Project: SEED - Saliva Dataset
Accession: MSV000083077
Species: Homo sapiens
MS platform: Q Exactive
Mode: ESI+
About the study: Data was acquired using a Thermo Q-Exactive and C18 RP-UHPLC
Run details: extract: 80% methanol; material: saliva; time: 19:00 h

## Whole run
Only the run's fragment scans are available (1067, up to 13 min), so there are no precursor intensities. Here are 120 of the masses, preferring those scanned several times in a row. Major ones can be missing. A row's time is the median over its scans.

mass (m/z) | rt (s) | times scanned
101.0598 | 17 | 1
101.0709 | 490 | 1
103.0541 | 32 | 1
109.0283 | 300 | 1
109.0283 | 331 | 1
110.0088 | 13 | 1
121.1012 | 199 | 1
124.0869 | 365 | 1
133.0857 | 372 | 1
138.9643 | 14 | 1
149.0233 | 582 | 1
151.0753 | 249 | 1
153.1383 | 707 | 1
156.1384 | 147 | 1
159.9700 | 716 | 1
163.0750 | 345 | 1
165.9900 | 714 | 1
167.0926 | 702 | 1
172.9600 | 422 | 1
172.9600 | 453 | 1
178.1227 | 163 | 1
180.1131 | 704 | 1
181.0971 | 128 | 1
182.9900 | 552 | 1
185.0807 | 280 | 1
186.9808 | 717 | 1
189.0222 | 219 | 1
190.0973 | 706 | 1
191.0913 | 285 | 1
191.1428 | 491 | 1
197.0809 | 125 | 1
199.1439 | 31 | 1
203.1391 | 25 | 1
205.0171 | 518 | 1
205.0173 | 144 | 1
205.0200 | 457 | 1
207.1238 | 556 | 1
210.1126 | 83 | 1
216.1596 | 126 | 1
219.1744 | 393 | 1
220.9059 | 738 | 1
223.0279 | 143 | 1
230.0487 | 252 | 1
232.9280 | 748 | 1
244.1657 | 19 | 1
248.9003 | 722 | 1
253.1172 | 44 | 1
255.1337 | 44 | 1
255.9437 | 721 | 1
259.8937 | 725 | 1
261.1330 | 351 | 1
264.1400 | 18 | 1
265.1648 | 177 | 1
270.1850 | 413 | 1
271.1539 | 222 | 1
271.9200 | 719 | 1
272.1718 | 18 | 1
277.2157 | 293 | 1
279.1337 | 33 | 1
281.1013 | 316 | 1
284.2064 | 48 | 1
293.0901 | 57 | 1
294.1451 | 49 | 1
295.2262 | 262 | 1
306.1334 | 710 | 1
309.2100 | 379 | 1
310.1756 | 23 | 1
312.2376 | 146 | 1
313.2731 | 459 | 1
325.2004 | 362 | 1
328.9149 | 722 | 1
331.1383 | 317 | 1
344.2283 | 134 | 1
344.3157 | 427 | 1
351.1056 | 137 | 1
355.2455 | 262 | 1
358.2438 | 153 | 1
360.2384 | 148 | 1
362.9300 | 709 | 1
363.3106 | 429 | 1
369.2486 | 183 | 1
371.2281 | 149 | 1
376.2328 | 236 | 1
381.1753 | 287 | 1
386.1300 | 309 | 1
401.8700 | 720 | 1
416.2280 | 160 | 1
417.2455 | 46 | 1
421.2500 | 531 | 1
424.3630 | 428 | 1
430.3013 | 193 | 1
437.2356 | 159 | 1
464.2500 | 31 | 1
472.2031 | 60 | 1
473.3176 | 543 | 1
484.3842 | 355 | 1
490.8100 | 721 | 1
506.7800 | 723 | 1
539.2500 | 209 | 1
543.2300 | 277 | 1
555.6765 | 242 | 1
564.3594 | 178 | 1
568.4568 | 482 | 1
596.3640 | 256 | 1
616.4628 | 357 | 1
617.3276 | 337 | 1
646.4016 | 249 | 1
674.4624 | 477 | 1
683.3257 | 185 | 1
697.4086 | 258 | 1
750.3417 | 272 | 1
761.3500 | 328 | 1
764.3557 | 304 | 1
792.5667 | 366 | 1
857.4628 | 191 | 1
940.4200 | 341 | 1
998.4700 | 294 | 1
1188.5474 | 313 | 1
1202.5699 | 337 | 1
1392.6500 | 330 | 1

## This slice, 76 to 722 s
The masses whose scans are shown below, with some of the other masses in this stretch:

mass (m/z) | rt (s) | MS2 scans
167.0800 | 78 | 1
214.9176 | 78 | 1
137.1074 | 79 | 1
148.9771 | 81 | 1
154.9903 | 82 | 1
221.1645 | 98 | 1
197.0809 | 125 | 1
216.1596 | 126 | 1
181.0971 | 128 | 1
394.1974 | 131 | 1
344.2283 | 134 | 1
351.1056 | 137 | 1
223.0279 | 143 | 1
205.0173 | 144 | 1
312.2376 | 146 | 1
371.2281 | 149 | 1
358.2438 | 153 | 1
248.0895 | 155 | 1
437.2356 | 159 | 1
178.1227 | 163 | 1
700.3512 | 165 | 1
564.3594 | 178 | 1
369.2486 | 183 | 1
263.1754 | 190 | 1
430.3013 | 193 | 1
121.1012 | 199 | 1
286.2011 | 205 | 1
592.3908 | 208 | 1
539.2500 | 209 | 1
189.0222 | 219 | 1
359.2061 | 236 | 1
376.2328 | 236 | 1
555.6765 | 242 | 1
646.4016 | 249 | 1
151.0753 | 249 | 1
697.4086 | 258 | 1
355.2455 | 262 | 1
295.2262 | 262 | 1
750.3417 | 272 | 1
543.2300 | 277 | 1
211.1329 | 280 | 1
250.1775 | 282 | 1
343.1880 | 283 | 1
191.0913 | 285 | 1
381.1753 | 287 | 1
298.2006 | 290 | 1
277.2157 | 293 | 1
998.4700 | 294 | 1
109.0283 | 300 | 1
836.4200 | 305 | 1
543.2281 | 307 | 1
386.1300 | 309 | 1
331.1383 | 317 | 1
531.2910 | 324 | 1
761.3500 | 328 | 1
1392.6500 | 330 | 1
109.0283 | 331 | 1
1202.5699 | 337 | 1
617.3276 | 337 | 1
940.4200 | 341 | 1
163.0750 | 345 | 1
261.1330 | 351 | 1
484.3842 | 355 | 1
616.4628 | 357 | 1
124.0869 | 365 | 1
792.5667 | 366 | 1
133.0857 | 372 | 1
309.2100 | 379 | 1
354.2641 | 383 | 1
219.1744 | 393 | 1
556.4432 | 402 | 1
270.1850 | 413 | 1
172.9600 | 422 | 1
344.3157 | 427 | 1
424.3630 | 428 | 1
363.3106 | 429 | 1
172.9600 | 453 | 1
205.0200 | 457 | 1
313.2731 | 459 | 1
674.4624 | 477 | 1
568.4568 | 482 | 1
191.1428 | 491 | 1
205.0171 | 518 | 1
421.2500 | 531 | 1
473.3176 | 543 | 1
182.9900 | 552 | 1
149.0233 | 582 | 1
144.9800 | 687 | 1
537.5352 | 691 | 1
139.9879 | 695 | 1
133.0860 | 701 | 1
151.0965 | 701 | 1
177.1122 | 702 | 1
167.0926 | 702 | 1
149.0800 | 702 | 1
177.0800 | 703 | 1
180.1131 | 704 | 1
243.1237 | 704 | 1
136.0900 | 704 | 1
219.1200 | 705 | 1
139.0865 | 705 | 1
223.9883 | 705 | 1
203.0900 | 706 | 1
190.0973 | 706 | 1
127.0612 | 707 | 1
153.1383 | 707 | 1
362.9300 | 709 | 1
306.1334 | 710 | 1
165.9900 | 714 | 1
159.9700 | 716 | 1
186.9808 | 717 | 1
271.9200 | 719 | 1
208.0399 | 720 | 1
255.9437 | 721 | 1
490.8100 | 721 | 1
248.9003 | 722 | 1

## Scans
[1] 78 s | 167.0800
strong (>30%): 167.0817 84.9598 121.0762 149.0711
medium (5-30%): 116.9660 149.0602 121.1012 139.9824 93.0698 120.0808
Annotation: Ion C8H11N2O2+, likely [M+H]+ of C8H10N2O2; structure open.

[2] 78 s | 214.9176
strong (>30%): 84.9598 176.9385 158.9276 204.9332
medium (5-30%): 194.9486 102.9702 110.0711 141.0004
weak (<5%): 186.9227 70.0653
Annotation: Reads as inorganic or metal-containing ion.

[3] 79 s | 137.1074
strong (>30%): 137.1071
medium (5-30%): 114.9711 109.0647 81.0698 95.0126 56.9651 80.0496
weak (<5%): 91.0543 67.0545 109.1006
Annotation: Tentative composition C8H13N2+.

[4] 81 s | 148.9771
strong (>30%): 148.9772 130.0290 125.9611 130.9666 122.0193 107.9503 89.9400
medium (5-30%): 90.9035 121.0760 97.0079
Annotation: Reads as inorganic or metal-containing ion.

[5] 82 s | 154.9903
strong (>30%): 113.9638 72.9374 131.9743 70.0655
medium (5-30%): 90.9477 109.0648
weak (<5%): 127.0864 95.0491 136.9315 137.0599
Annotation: Reads as inorganic or metal-containing ion.

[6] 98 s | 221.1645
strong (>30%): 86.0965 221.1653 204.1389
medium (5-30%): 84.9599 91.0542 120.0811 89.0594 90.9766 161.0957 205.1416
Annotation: Ion C13H21N2O+, likely [M+H]+ of C13H20N2O; structure open. Likely class: Benzene and substituted derivatives.
Structure candidates for C13H20N2O [M+H]+, most likely first: N-(5-aminopentyl)-2-phenylacetamide, NCCCCCNC(=O)Cc1ccccc1 (in silico) 0.23; something else 0.77
Peaks: m/z 86.0965 C5H12N+; m/z 91.0542 C7H7+; m/z 120.0811 C8H10N+; m/z 161.0957 C11H13O+ (C2H8N2 lost); m/z 204.1389 C13H18NO+ (NH3 lost); m/z 221.1653 C13H21N2O+ (precursor)

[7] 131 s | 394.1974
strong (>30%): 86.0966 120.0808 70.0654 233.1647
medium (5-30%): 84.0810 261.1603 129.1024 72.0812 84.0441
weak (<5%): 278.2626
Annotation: Ion C19H28N3O6+, likely [M+H]+ of C19H27N3O6; structure open. Likely class: Carboxylic acids and derivatives.
Structure candidates for C19H27N3O6 [M+H]+, most likely first: Ile-Phe-Asp, CCC(C)C(N)C(=O)NC(Cc1ccccc1)C(=O)NC(CC(=O)O)C(=O)O 0.51; Leu-Phe-Asp, CC(C)CC(N)C(=O)NC(Cc1ccccc1)C(=O)NC(CC(=O)O)C(=O)O 0.09; something else 0.40
Peaks: m/z 70.0654 C4H8N+; m/z 72.0812 C4H10N+; m/z 84.0441 C4H6NO+; m/z 84.0810 C5H10N+; m/z 86.0966 C5H12N+; m/z 120.0808 C8H10N+; m/z 129.1024 C6H13N2O+; m/z 233.1647 C14H21N2O+; m/z 261.1603 C15H21N2O2+

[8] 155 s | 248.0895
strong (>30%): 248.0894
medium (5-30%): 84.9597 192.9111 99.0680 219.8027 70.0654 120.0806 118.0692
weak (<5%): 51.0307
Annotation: Tentative composition C11H15NNaO4+. Another ion of the same compound would help confirm this.

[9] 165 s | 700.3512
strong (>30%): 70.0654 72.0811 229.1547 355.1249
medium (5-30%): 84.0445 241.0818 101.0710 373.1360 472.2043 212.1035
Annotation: Ion C30H50N7O12+, likely [M+H]+ of C30H49N7O12; structure open.
Peaks: m/z 70.0654 C4H8N+; m/z 72.0811 C4H10N+; m/z 84.0445 C4H6NO+; m/z 101.0710 C4H9N2O+; m/z 212.1035 C9H14N3O3+; m/z 229.1547 C11H21N2O3+; m/z 241.0818 C10H13N2O5+; m/z 373.1360 C14H21N4O8+; m/z 472.2043 C19H30N5O9+

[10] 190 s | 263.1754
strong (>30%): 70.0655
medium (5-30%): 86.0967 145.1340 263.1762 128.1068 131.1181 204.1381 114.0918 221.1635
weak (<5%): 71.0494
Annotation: Ion formula C15H23N2O2+; adduct and structure open. Likely class: Benzene and substituted derivatives.
Structure candidates for C15H22N2O2 [M+H]+, most likely first: CC(=O)NCCCCNC(=O)Cc1ccc(C)cc1 (in silico) 0.18; N1-acetyl-N7-phenylacetyl cadaverine, CC(=O)NCCCCCNC(=O)Cc1ccccc1 0.17; something else 0.65
Peaks: m/z 70.0655 C4H8N+; m/z 71.0494 C4H7O+; m/z 86.0967 C5H12N+; m/z 114.0918 C6H12NO+; m/z 128.1068 C7H14NO+; m/z 131.1181 C6H15N2O+; m/z 145.1340 C7H17N2O+; m/z 204.1381 C13H18NO+ (C2H5NO lost); m/z 263.1762 C15H23N2O2+ (precursor)

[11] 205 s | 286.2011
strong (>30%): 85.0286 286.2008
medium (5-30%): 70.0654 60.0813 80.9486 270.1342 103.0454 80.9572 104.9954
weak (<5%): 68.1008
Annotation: Ion formula C15H28NO4+; adduct and structure open. Likely class: Fatty Acyls.
Peaks: m/z 60.0813 C3H10N+; m/z 70.0654 C4H8N+; m/z 85.0286 C4H5O2+; m/z 286.2008 C15H28NO4+ (precursor)

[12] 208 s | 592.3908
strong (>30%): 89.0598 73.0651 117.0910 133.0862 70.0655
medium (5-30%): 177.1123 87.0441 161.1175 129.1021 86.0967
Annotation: Ion formula C26H58NO13+; adduct and structure open. Likely class: Organooxygen compounds.
Peaks: m/z 73.0651 C4H9O+; m/z 87.0441 C4H7O2+; m/z 89.0598 C4H9O2+; m/z 117.0910 C6H13O2+; m/z 133.0862 C6H13O3+; m/z 161.1175 C8H17O3+; m/z 177.1123 C8H17O4+

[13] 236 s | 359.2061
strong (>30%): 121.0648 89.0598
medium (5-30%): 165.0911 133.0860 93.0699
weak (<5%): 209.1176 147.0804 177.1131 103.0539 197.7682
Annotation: Ion formula C18H31O7+; adduct and structure open.
Peaks: m/z 89.0598 C4H9O2+; m/z 93.0699 C7H9+; m/z 121.0648 C8H9O+; m/z 133.0860 C6H13O3+; m/z 165.0911 C10H13O2+; m/z 209.1176 C12H17O3+

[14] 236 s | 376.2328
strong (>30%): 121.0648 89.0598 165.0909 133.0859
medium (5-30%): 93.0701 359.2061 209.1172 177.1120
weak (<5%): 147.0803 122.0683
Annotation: Likely OCCOCCOCCOCCOCCOCCOc1ccccc1 (C18H30O7, [M+NH4]+).
Structure candidates for C18H30O7 [M+NH4]+, most likely first: OCCOCCOCCOCCOCCOCCOc1ccccc1 0.78; something else 0.22
Peaks: m/z 89.0598 C4H9O2+ from *CCOCCO; m/z 93.0701 C7H9+; m/z 121.0648 C8H9O+ from *CCOc1ccccc1; m/z 133.0859 C6H13O3+ from *CCOCCOCCO; m/z 165.0909 C10H13O2+ from *CCOCCOc1ccccc1; m/z 177.1120 C8H17O4+ from *CCOCCOCCOCCO; m/z 359.2061 C18H31O7+ (NH3 lost)

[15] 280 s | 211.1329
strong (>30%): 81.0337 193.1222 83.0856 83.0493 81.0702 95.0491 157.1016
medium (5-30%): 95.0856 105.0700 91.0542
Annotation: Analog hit: Brassylic acid | O=C(O)CCCCCCCCCCCC(=O)O | [M+H-H2O]+ | delta -16.0313 | -CH4. Ion formula C12H19O3+. The scaffold is a hypothesis.
Peaks: m/z 81.0337 C5H5O+; m/z 81.0702 C6H9+; m/z 83.0493 C5H7O+; m/z 83.0856 C6H11+; m/z 91.0542 C7H7+; m/z 95.0491 C6H7O+; m/z 95.0856 C7H11+; m/z 105.0700 C8H9+; m/z 157.1016 C12H13+ (3 H2O lost); m/z 193.1222 C12H17O2+ (H2O lost)

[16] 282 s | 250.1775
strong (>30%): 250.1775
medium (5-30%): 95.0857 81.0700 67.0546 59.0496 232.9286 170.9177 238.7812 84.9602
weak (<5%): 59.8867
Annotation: Ion formula C13H25NNaO2+; adduct and structure open. Another ion of the same compound would help confirm this.
Peaks: m/z 59.0496 C3H7O+; m/z 67.0546 C5H7+; m/z 81.0700 C6H9+; m/z 95.0857 C7H11+; m/z 250.1775 C13H25NNaO2+ (precursor)

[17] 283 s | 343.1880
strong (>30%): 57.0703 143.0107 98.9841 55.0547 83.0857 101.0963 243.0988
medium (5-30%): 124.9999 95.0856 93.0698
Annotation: Ion C14H32O7P+, likely [M+H]+ of C14H31O7P; structure open. Likely class: Organic phosphoric acids and derivatives.
Peaks: m/z 55.0547 C4H7+; m/z 57.0703 C4H9+; m/z 83.0857 C6H11+; m/z 93.0698 C7H9+; m/z 95.0856 C7H11+; m/z 98.9841 H4O4P+; m/z 101.0963 C6H13O+; m/z 124.9999 C2H6O4P+; m/z 143.0107 C2H8O5P+; m/z 243.0988 C8H20O6P+

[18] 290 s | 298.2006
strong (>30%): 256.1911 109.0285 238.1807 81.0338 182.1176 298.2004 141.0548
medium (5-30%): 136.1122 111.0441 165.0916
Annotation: Tentative composition C16H28NO4+.
Peaks: m/z 81.0338 C5H5O+; m/z 109.0285 C6H5O2+; m/z 111.0441 C6H7O2+; m/z 136.1122 C9H14N+; m/z 141.0548 C7H9O3+; m/z 165.0916 C10H13O2+; m/z 182.1176 C10H16NO2+; m/z 238.1807 C14H24NO2+ (C2H4O2 lost); m/z 256.1911 C14H26NO3+ (C2H2O lost); m/z 298.2004 C16H28NO4+ (precursor)

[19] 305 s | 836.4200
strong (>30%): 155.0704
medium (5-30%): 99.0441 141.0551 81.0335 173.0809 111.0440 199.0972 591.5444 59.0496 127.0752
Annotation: By mass alone: 155.0704 C8H11O3+, 141.0551 C7H9O3+, 127.0752 C7H11O2+, 111.0440 C6H7O2+, 99.0441 C5H7O2+, 81.0335 C5H5O+, 59.0496 C3H7O+. No confident formula. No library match.

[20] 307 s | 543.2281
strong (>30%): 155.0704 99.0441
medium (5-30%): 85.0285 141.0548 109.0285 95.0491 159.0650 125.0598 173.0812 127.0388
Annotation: Tentative composition C22H39O15+. Another ion of the same compound would help confirm this.
Peaks: m/z 85.0285 C4H5O2+; m/z 95.0491 C6H7O+; m/z 99.0441 C5H7O2+; m/z 109.0285 C6H5O2+; m/z 125.0598 C7H9O2+; m/z 127.0388 C6H7O3+; m/z 141.0548 C7H9O3+; m/z 155.0704 C8H11O3+; m/z 159.0650 C7H11O4+; m/z 173.0812 C8H13O4+

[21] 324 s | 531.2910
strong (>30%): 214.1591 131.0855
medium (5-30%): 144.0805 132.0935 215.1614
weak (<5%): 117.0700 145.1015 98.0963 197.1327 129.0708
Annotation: By mass alone: 144.0805 C10H10N+, 131.0855 C10H11+. No confident formula. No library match.

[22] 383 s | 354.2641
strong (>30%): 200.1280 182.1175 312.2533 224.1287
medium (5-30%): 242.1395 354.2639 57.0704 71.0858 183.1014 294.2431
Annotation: Ion formula C20H36NO4+; adduct and structure open.
Peaks: m/z 57.0704 C4H9+; m/z 71.0858 C5H11+; m/z 182.1175 C10H16NO2+; m/z 183.1014 C10H15O3+; m/z 200.1280 C10H18NO3+; m/z 224.1287 C12H18NO3+; m/z 242.1395 C12H20NO4+; m/z 294.2431 C18H32NO2+ (C2H4O2 lost); m/z 312.2533 C18H34NO3+ (C2H2O lost); m/z 354.2639 C20H36NO4+ (precursor)

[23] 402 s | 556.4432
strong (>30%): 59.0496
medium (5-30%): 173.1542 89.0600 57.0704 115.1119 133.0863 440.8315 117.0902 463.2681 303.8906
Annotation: Ion C28H62NO9+, likely [M+NH4]+ of C28H58O9; structure open. Likely class: Organooxygen compounds.
Structure candidates for C28H58O9 [M+NH4]+, most likely first: CCCCOCC(C)OCC(C)OCC(C)OCC(C)OCC(C)OCC(C)OCC(C)OCC(C)O 0.49; CCCCOC(C)COC(C)COC(C)COC(C)COC(C)COC(C)COC(C)COC(C)CO 0.08; something else 0.43
Peaks: m/z 57.0704 C4H9+; m/z 59.0496 C3H7O+; m/z 89.0600 C4H9O2+; m/z 115.1119 C7H15O+; m/z 117.0902 C6H13O2+; m/z 133.0863 C6H13O3+; m/z 173.1542 C10H21O2+

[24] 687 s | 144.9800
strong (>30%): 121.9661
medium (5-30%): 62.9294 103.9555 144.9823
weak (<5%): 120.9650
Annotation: Reads as inorganic or metal-containing ion. A better scan would help confirm this.

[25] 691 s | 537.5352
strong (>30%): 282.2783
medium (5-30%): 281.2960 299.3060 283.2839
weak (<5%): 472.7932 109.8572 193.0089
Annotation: Tentatively N-[2-(hexadecanoylamino)ethyl]hexadecanamide, CCCCCCCCCCCCCCCC(=O)NCCNC(=O)CCCCCCCCCCCCCCC or a related isomer (C34H68N2O2, [M+H]+). Likely class: Fatty Acyls.
Peaks: m/z 281.2960 C18H37N2+; m/z 282.2783 C18H36NO+; m/z 299.3060 C18H39N2O+

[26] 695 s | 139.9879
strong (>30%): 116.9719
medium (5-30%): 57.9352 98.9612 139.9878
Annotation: Reads as inorganic or metal-containing ion.

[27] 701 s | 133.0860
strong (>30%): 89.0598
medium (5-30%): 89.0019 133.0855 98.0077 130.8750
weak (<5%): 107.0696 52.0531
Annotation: Likely Paraldehyde, CC1OC(C)OC(C)O1 (C6H12O3, [M+H]+).
Structure candidates for C6H12O3 [M+H]+, most likely first: Paraldehyde, CC1OC(C)OC(C)O1 0.71; 9-Crown-3, C1COCCOCCO1 0.08; something else 0.21
Peaks: m/z 89.0598 C4H9O2+ (C2H4O lost); m/z 107.0696 C4H11O3+ (C2H2 lost); m/z 133.0855 C6H13O3+ (precursor)

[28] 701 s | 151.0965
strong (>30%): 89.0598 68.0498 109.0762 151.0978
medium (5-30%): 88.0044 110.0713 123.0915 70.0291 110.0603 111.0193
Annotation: By mass alone: 123.0915 C7H11N2+, 110.0713 C5H8N3+, 109.0762 C6H9N2+, 89.0598 C4H9O2+, 68.0498 C4H6N+. Commonly read as 110.0713 (histidine immonium), 89.0598 (polyethylene glycol unit), though other structures fit. No confident formula. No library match.

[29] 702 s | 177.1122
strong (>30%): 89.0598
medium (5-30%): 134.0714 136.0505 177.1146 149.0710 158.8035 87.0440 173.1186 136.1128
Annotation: Ion formula C8H17O4+; adduct and structure open. A better scan would help confirm this.
Peaks: m/z 87.0440 C4H7O2+ (C4H10O2 lost); m/z 89.0598 C4H9O2+ (C4H8O2 lost)

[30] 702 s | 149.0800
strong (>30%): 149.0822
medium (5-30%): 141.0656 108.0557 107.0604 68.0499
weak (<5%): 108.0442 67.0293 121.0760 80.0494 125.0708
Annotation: By mass alone: 80.0494 C5H6N+, 68.0499 C4H6N+, 67.0293 C3H3N2+. No confident formula. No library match.

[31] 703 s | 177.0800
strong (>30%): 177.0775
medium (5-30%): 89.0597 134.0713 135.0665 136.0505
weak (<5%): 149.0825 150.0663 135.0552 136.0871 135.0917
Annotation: Ion C8H9N4O+, likely [M+H]+ of C8H8N4O; structure open.
Peaks: m/z 134.0713 C7H8N3+ (HNCO lost); m/z 135.0552 C7H7N2O+ (CH2N2 lost); m/z 135.0665 C6H7N4+ (C2H2O lost); m/z 136.0505 C6H6N3O+ (C2H3N lost); m/z 149.0825 C7H9N4+ (CO lost); m/z 150.0663 C7H8N3O+ (HCN lost); m/z 177.0775 C8H9N4O+ (precursor)

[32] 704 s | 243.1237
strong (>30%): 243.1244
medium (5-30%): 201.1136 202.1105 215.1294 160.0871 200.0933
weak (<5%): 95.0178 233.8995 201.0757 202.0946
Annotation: Tentative composition C13H15N4O+. Another ion of the same compound would help confirm this.
Peaks: m/z 160.0871 C9H10N3+ (C4H5NO lost); m/z 201.1136 C11H13N4+ (C2H2O lost); m/z 202.1105 C12H14N2O+•; m/z 215.1294 C12H15N4+ (CO lost); m/z 243.1244 C13H15N4O+ (precursor)

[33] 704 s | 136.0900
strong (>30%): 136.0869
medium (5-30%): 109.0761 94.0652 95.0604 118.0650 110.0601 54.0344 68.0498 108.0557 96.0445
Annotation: No confident formula. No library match.

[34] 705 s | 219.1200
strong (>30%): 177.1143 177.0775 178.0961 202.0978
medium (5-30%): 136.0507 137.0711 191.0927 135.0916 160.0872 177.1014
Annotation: By mass alone: 137.0711 C7H9N2O+, 135.0916 C8H11N2+. No confident formula. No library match.

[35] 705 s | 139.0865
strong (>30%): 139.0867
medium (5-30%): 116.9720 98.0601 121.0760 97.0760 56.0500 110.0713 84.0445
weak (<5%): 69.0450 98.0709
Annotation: Ion formula C7H11N2O+; adduct and structure open.
Peaks: m/z 56.0500 C3H6N+ (C4H5NO lost); m/z 69.0450 C3H5N2+ (C4H6O lost); m/z 84.0445 C4H6NO+ (C3H5N lost); m/z 97.0760 C5H9N2+ (C2H2O lost); m/z 98.0601 C5H8NO+ (C2H3N lost); m/z 121.0760 C7H9N2+ (H2O lost); m/z 139.0867 C7H11N2O+ (precursor)

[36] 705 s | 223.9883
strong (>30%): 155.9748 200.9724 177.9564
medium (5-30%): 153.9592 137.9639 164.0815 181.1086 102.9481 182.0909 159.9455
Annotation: Reads as inorganic or metal-containing ion.

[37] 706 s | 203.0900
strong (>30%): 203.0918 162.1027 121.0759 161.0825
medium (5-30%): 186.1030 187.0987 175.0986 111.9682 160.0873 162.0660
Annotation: Ion formula C8H12N4NaO+; adduct and structure open. Another ion of the same compound would help confirm this.

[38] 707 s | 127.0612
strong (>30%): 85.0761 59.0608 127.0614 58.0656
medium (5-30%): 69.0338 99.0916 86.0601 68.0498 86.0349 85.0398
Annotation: Ion C4H7N4O+, likely [M+H]+ of C4H6N4O; structure open.

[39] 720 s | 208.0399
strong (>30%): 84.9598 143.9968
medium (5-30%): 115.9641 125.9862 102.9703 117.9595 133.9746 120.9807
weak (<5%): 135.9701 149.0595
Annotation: Reads as calcium adduct ion (CaC7H10N3O2+).

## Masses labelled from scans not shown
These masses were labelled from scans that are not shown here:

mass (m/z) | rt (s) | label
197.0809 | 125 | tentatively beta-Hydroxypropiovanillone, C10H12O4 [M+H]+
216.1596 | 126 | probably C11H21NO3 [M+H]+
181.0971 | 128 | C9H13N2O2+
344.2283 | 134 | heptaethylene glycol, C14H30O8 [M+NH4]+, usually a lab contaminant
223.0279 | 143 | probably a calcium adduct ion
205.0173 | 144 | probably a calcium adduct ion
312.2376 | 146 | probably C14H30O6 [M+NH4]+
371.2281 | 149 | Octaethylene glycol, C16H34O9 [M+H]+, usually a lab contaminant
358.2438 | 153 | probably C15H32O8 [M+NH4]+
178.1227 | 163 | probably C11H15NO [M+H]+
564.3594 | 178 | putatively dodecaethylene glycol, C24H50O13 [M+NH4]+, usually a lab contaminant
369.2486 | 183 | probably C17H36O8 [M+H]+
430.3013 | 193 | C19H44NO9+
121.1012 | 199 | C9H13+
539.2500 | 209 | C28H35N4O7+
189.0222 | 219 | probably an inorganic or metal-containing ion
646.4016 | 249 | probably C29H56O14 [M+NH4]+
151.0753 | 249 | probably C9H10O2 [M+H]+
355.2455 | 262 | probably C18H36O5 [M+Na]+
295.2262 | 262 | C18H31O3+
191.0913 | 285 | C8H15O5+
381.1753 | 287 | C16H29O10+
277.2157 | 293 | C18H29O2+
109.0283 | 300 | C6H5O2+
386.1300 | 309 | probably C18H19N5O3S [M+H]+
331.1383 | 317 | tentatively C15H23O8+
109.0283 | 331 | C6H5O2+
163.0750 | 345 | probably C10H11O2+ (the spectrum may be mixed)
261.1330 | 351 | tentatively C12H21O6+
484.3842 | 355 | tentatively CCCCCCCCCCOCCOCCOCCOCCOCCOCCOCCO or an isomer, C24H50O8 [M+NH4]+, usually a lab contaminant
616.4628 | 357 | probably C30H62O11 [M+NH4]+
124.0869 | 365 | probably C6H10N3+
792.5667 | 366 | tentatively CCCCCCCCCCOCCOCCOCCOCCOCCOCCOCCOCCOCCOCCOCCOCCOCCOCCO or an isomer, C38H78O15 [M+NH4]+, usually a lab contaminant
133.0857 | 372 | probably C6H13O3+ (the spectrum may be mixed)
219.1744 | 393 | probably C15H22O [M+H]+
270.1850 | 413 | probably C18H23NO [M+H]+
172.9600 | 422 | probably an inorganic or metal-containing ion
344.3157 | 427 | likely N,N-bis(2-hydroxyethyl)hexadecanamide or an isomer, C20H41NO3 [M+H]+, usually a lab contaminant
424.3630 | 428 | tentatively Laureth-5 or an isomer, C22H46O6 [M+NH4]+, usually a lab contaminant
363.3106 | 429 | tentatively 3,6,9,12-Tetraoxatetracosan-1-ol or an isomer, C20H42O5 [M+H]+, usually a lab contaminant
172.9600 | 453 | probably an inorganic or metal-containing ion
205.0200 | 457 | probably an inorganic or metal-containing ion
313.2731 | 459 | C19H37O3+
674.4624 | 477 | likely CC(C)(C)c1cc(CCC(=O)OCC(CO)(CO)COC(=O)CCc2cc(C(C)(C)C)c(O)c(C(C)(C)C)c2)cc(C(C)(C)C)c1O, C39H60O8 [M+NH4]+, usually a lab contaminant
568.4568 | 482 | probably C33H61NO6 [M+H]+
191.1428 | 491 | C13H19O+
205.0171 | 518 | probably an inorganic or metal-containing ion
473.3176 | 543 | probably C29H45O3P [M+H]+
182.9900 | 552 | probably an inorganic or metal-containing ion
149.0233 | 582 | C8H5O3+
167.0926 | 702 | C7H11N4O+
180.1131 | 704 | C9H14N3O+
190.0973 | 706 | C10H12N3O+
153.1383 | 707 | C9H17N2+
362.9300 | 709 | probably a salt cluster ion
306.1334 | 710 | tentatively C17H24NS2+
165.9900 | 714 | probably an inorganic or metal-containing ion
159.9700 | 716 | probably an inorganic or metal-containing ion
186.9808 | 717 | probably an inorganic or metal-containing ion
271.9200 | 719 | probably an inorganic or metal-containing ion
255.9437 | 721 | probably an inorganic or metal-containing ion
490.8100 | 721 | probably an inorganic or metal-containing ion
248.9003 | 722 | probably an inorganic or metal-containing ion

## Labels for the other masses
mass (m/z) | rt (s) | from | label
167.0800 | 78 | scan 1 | probably C8H10N2O2 [M+H]+
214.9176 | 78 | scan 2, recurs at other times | probably an inorganic or metal-containing ion (perhaps background, or a peak's tail)
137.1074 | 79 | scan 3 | tentatively C8H13N2+
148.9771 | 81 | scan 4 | probably an inorganic or metal-containing ion
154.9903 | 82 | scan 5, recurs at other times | probably an inorganic or metal-containing ion (perhaps background, or a peak's tail)
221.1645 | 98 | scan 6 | probably C13H20N2O [M+H]+
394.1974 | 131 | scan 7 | probably C19H27N3O6 [M+H]+
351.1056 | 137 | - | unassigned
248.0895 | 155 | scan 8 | tentatively C11H15NNaO4+
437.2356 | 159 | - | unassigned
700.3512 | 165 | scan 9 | probably C30H49N7O12 [M+H]+
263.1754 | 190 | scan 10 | C15H23N2O2+
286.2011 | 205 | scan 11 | C15H28NO4+
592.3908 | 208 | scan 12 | C26H58NO13+
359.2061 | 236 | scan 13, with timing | probably [M+H]+ of the molecule that gives 376.2328 (likely OCCOCCOCCOCCOCCOCCOc1ccccc1), usually a lab contaminant
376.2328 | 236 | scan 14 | likely OCCOCCOCCOCCOCCOCCOc1ccccc1, C18H30O7 [M+NH4]+, usually a lab contaminant
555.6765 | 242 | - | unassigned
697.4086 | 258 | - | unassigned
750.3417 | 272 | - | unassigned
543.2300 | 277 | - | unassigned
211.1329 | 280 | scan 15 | C12H19O3+
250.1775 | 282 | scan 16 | probably C13H25NNaO2+
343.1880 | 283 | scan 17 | probably C14H31O7P [M+H]+
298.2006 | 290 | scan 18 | tentatively C16H28NO4+
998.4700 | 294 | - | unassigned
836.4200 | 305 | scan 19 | unassigned
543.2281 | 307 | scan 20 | tentatively C22H39O15+
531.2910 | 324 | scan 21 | unassigned
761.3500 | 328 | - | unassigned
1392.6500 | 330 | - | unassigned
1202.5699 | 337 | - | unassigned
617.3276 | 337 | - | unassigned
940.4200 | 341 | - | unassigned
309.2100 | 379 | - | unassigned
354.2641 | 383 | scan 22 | C20H36NO4+
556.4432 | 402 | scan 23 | probably C28H58O9 [M+NH4]+, in a PEG-type series, so probably a contaminant
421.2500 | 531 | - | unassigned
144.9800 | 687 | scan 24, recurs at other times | probably an inorganic or metal-containing ion (perhaps background, or a peak's tail)
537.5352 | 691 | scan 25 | tentatively N-[2-(hexadecanoylamino)ethyl]hexadecanamide or an isomer, C34H68N2O2 [M+H]+, usually a lab contaminant
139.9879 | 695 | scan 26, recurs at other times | probably an inorganic or metal-containing ion (perhaps background, or a peak's tail)
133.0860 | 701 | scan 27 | likely Paraldehyde, C6H12O3 [M+H]+
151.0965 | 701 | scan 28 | unassigned
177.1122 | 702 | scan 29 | probably C8H17O4+
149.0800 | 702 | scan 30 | unassigned
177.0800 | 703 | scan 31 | probably C8H8N4O [M+H]+
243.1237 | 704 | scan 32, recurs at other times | tentatively C13H15N4O+ (perhaps background, or a peak's tail)
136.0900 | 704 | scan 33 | unassigned
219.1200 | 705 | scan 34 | unassigned
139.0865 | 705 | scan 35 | C7H11N2O+
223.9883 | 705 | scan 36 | probably an inorganic or metal-containing ion
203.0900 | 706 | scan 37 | probably C8H12N4NaO+
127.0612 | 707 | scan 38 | probably C4H6N4O [M+H]+
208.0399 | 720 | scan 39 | probably a calcium adduct ion

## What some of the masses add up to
- At 236 s, 2 masses probably come from one molecule, likely OCCOCCOCCOCCOCCOCCOc1ccccc1 (C18H30O7), usually a lab contaminant: 376.2328 [M+NH4]+ and 359.2061 [M+H]+.